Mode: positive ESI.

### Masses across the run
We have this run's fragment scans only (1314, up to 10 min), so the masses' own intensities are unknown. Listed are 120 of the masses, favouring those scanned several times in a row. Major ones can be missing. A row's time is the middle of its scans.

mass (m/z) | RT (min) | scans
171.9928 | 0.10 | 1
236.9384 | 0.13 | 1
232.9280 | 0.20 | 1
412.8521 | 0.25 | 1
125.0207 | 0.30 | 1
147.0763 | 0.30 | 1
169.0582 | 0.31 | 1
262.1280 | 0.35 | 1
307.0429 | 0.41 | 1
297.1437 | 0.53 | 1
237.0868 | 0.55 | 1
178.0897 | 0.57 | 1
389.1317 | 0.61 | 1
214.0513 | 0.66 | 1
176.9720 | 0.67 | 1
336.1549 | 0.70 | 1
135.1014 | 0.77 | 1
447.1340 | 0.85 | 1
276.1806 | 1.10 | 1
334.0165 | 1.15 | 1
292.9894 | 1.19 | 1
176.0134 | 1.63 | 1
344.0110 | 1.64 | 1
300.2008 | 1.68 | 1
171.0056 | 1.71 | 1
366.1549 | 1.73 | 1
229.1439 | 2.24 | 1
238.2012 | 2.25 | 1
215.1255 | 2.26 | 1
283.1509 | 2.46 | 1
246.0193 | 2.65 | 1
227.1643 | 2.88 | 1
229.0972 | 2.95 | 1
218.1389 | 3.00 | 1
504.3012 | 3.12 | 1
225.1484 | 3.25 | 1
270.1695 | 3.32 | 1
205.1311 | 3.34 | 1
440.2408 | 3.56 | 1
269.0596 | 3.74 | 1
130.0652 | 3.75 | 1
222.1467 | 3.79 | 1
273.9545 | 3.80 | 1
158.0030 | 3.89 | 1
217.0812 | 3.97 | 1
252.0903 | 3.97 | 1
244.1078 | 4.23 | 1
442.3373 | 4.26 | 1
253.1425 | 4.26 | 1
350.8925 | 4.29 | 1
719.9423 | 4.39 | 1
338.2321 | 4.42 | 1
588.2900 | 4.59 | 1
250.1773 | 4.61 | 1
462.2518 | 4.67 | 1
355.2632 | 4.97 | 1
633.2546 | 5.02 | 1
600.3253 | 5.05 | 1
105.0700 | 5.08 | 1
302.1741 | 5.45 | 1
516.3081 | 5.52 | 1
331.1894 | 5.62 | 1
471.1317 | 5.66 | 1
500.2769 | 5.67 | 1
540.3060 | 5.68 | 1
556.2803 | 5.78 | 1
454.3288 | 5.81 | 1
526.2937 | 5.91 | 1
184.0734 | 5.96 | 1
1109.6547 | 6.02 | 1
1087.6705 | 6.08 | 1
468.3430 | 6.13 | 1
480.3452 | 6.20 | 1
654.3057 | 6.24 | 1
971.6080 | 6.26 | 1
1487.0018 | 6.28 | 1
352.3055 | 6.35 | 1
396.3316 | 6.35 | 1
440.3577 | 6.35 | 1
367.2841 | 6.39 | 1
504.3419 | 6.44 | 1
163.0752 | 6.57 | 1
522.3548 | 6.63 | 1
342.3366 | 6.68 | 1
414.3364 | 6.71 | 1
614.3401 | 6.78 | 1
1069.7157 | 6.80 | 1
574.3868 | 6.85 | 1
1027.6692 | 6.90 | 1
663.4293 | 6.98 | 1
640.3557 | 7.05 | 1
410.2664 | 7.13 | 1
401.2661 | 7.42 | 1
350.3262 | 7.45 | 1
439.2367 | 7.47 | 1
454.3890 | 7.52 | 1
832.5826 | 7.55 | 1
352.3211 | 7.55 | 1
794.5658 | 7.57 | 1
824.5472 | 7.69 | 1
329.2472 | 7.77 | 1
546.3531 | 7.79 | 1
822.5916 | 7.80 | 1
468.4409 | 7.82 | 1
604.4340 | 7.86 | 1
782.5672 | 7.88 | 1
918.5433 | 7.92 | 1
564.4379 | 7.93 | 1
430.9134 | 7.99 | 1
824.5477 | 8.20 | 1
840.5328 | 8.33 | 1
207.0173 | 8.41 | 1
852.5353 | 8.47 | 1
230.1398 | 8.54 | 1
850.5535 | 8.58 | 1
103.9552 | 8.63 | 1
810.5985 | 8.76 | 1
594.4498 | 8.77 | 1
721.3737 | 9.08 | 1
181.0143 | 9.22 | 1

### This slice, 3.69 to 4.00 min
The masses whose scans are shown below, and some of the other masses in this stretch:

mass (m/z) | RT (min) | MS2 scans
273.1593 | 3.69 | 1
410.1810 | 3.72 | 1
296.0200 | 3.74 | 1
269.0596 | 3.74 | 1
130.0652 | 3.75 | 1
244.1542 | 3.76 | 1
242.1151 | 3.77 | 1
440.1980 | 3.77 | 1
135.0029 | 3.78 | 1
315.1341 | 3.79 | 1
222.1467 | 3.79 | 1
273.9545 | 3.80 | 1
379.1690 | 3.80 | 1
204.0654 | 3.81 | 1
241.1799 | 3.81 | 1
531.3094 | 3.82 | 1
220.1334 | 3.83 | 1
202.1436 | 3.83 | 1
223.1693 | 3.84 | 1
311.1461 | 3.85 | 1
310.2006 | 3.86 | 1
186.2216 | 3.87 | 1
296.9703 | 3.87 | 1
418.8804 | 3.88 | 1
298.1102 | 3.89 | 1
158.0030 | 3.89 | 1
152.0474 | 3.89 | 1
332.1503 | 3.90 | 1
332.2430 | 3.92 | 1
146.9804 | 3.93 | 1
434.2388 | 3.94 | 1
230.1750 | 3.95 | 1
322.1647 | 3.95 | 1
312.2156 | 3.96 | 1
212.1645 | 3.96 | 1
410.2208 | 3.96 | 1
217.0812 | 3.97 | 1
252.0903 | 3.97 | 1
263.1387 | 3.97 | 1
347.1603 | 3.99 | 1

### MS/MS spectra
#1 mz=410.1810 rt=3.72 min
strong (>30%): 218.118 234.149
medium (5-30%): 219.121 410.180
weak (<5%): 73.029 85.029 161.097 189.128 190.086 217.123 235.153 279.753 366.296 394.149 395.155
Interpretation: C20H28NO8+; most likely C20H27NO8 as [M+H]+. No structure assigned. (p = 0.73).
Fragment ions:
- 85.029 = C4H5O2+
- 217.123 = C14H17O2+ (loss of C6H11NO6)
- 218.118 = C13H16NO2+ (loss of C7H12O6)
- 234.149 = C14H20NO2+ (loss of C6H8O6)
- 394.149 = C19H24NO8+ (loss of CH4)
- 410.180 = C20H28NO8+ precursor

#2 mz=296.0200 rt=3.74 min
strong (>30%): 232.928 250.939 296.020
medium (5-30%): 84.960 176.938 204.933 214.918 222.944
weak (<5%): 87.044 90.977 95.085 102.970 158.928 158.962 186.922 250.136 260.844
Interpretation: Likely inorganic or metal-containing ion. (p = 0.80)

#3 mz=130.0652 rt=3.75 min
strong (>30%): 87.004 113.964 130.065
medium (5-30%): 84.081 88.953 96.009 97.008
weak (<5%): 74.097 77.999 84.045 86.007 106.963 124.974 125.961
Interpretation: Tentative composition C9H8N+. Possibly formed in the source. Some main peaks are unassigned, so the spectrum may be mixed.

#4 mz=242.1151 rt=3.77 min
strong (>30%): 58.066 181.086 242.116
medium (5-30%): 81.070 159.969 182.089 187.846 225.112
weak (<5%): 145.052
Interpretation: Tentative composition C13H17NNaO2+. This ion alone may not settle the call. (p = 0.83).
Fragment ions:
- 58.066 = C3H8N+ (loss of C10H9NaO2)
- 81.070 = C6H9+ (loss of C7H8NNaO2)
- 181.086 = C11H12NNa+•
- 242.116 = C13H17NNaO2+ precursor

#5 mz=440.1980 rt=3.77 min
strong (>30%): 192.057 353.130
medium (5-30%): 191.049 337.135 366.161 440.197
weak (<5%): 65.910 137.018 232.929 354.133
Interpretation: Candidate ion formulas, none certain: C25H31NO4P+ 0.34.

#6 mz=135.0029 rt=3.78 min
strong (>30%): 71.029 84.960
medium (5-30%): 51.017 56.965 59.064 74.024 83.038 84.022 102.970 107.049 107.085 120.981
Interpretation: No confident match or formula.

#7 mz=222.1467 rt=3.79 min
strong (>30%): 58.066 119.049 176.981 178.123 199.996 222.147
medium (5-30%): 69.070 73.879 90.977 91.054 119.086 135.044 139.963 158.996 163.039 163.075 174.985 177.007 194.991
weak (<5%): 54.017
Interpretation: Tentative composition C11H21NNaO2+. This ion alone may not settle the call.

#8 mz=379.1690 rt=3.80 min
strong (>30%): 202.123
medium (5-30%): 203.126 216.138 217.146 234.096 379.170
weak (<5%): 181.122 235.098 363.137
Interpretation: Tentative composition C19H27N2O4S+. A better scan would help confirm this. (p = 0.78).
Fragment ions:
- 202.123 = C13H16NO+ (loss of C6H11NO3S)
- 216.138 = C14H18NO+ (loss of C5H9NO3S)
- 217.146 = C14H19NO+•
- 234.096 = C13H16NOS+ (loss of C6H11NO3)
- 379.170 = C19H27N2O4S+ precursor

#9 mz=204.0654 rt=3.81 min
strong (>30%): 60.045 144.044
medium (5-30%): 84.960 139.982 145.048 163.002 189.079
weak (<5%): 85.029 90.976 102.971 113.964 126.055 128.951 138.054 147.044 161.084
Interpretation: C11H10NO3+; most likely C11H9NO3 as [M+H]+. No structure assigned. (p = 0.82).
Fragment ions:
- 85.029 = C4H5O2+ (loss of C7H5NO)
- 144.044 = C9H6NO+ (loss of C2H4O2)
Possible structures for C11H9NO3 [M+H]+ (probability):
- COC(=O)C(=O)c1c[nH]c2ccccc12 (0.18)
- none of these (0.82)

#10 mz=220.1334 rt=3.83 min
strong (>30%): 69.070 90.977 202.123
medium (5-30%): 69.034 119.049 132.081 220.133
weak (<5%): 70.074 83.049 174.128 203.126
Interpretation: C13H18NO2+; most likely C13H17NO2 as [M+H]+. No structure assigned. (p = 0.73).
Fragment ions:
- 69.034 = C4H5O+ (loss of C9H13NO)
- 69.070 = C5H9+ (loss of C8H9NO2)
- 119.049 = C8H7O+ (loss of C5H11NO)
- 132.081 = C9H10N+ (loss of C4H8O2)
- 202.123 = C13H16NO+ (loss of H2O)
- 220.133 = C13H18NO2+ precursor

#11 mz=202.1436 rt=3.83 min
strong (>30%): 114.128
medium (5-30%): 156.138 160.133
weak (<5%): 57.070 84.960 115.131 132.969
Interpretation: Likely N-Acetylaminooctanoic acid, CCCCCCC(NC(C)=O)C(=O)O (C10H19NO3, [M+H]+). (p = 0.73). Class: Carboxylic acids and derivatives.
Fragment ions:
- 114.128 = C7H16N+ (loss of C3H4O3)
- 156.138 = C9H18NO+ (loss of CH2O2)
- 160.133 = C8H18NO2+ (loss of C2H2O)
Possible structures for C10H19NO3 [M+H]+ (probability):
- N-Acetylaminooctanoic acid, CCCCCCC(NC(C)=O)C(=O)O (0.73)
- none of these (0.27)

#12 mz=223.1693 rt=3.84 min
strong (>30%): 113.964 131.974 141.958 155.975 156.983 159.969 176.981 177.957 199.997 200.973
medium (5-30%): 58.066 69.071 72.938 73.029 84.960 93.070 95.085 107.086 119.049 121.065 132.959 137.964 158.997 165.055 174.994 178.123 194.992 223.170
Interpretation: Composition C14H23O2+; not identified further. This ion alone may not settle the call. Some main peaks are unassigned, so the spectrum may be mixed.

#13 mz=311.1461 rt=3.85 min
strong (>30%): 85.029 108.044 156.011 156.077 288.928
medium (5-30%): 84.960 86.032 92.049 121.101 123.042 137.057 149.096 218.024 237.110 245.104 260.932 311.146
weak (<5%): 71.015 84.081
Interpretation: Tentative composition C14H24NaO6+. The call may need more than this one scan.

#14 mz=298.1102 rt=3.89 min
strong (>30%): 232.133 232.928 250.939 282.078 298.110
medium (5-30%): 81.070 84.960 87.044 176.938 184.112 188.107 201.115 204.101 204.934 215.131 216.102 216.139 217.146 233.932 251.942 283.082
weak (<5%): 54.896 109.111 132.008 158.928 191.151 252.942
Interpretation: Probably not a sample metabolite as such: calcium adduct ion, CaC8H24N3O4S+. (p = 0.52)

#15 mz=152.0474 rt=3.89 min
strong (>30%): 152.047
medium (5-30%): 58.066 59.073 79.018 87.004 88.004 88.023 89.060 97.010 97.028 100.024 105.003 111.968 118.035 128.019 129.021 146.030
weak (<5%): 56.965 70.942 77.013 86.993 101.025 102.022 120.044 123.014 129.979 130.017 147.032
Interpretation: Small ions: 97.028 C5H5O2+, 89.060 C4H9O2+, 79.018 C5H3O+, 58.066 C3H8N+. Often a marker: 89.060 (polyethylene glycol unit); isomers are possible.

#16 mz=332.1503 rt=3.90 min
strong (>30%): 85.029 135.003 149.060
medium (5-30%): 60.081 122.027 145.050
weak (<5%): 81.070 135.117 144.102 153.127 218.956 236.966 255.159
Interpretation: Likely Diethylene glycol dibenzoate, O=C(OCCOCCOC(=O)c1ccccc1)c1ccccc1 (C18H18O5, [M+NH4]+). A better scan would help confirm this. (p = 0.78).
Fragment ions:
- 85.029 = C4H5O2+
- 145.050 = C6H9O4+ (loss of C12H13NO)
- 149.060 = C9H9O2+ (piece *CCOC(=O)c1ccccc1)
Possible structures for C18H18O5 [M+NH4]+ (probability):
- Diethylene glycol dibenzoate, O=C(OCCOCCOC(=O)c1ccccc1)c1ccccc1 (0.78)
- none of these (0.22)

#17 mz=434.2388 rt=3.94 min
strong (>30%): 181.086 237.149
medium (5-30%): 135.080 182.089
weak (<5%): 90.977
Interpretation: C20H36NO9+; most likely C20H32O9 as [M+NH4]+. No structure assigned. (p = 0.74).
Fragment ions:
- 135.080 = C9H11O+
- 181.086 = C10H13O3+
- 237.149 = C14H21O3+ (loss of C6H15NO6)

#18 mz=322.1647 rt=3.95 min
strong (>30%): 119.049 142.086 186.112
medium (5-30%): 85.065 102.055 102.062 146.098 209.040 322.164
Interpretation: C17H24NO5+; most likely C17H23NO5 as [M+H]+. No structure assigned. (p = 0.84).
Fragment ions:
- 85.065 = C5H9O+
- 102.055 = C4H8NO2+
- 119.049 = C8H7O+
- 142.086 = C7H12NO2+ (loss of C10H12O3)
- 186.112 = C9H16NO3+ (loss of C8H8O2)
- 322.164 = C17H24NO5+ precursor

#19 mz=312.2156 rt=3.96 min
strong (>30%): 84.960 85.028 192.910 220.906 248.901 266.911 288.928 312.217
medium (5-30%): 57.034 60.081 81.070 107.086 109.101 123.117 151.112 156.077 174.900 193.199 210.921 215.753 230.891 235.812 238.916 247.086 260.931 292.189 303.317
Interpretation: Small ions: 151.112 C10H15O+, 123.117 C9H15+, 109.101 C8H13+, 107.086 C8H11+, 85.028 C4H5O2+, 81.070 C6H9+, 60.081 C3H10N+, 57.034 C3H5O+. Often a marker: 85.028 (the acylcarnitine marker); isomers are possible.

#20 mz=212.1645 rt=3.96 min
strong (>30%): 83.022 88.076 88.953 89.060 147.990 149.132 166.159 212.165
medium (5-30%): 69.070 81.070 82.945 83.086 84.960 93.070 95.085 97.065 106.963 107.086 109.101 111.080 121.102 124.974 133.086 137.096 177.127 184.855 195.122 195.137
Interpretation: Tentative composition C12H22NO2+. (p = 0.74).
Fragment ions:
- 69.070 = C5H9+ (loss of C7H13NO2)
- 81.070 = C6H9+ (loss of C6H13NO2)
- 83.086 = C6H11+ (loss of C6H11NO2)
- 88.076 = C4H10NO+ (loss of C8H12O)
- 93.070 = C7H9+ (loss of C5H13NO2)
- 95.085 = C7H11+ (loss of C5H11NO2)
- 97.065 = C6H9O+ (loss of C6H13NO)
- 107.086 = C8H11+ (loss of C4H11NO2)
- 109.101 = C8H13+ (loss of C4H9NO2)
- 111.080 = C7H11O+ (loss of C5H11NO)
- 121.102 = C9H13+ (loss of C3H9NO2)
- 137.096 = C9H13O+ (loss of C3H9NO)
- 149.132 = C11H17+ (loss of CH5NO2)
- 166.159 = C11H20N+ (loss of CH2O2)
- 177.127 = C12H17O+ (loss of H2O + NH3)
- 195.137 = C12H19O2+ (loss of NH3)
- 212.165 = C12H22NO2+ precursor

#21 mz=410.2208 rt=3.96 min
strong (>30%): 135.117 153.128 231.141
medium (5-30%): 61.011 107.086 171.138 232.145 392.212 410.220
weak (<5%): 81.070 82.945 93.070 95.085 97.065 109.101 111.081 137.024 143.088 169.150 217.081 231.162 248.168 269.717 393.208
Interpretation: Tentative composition C18H36NO7S+. (p = 0.89).
Fragment ions:
- 61.011 = C2H5S+
- 97.065 = C6H9O+
- 107.086 = C8H11+
- 135.117 = C10H15+
- 153.128 = C10H17O+
- 171.138 = C10H19O2+
- 231.141 = C12H23O2S+ (loss of C6H13NO5)
- 392.212 = C18H34NO6S+ (loss of H2O)
- 410.220 = C18H36NO7S+ precursor

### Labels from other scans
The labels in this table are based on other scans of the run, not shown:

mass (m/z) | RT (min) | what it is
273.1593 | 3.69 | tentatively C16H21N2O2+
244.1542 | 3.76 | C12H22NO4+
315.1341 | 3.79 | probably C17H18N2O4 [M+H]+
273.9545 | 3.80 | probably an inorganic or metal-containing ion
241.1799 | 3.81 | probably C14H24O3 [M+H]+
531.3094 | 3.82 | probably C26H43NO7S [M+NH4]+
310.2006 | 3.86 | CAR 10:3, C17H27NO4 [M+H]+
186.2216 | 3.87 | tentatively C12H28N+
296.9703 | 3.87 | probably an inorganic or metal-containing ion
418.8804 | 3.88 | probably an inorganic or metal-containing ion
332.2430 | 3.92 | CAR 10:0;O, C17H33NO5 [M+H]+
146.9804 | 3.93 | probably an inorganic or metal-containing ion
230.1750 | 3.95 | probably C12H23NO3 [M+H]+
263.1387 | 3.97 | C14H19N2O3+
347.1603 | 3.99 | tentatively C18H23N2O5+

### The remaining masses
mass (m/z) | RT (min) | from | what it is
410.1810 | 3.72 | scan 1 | probably C20H27NO8 [M+H]+
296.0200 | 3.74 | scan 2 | probably an inorganic or metal-containing ion
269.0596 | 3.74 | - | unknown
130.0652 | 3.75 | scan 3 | tentatively C9H8N+ (the spectrum may be mixed)
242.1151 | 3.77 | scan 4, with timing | probably [M+Na]+ of the molecule that gives 220.1334 (C13H17NO2)
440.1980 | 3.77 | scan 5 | unknown
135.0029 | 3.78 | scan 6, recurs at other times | unknown (perhaps background, or a peak's tail)
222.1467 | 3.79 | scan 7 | tentatively C11H21NNaO2+
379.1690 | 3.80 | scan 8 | tentatively C19H27N2O4S+
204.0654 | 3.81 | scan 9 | probably C11H9NO3 [M+H]+
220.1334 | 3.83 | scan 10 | probably C13H17NO2 [M+H]+
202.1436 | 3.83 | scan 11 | likely N-Acetylaminooctanoic acid, C10H19NO3 [M+H]+
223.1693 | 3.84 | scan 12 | probably C14H23O2+ (the spectrum may be mixed)
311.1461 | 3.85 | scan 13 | tentatively C14H24NaO6+
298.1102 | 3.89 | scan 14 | probably a calcium adduct ion
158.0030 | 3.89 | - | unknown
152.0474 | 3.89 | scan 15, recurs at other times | unknown (perhaps background, or a peak's tail)
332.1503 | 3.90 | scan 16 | likely Diethylene glycol dibenzoate, C18H18O5 [M+NH4]+, usually a lab contaminant
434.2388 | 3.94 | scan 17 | probably C20H32O9 [M+NH4]+
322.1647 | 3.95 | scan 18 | probably C17H23NO5 [M+H]+
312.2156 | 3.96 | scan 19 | unknown
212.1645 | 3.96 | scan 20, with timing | probably [M+H-H2O]+ of the molecule that gives 230.1750 (C12H23NO3)
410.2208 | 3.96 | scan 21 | tentatively C18H36NO7S+
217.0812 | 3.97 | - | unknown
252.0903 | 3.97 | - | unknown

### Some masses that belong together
- At 3.83 min, 2 masses probably come from one molecule, C13H17NO2: 220.1334 [M+H]+ and 242.1151 [M+Na]+.
- At 3.95 min, 2 masses probably come from one molecule, C12H23NO3: 230.1750 [M+H]+ and 212.1645 [M+H-H2O]+.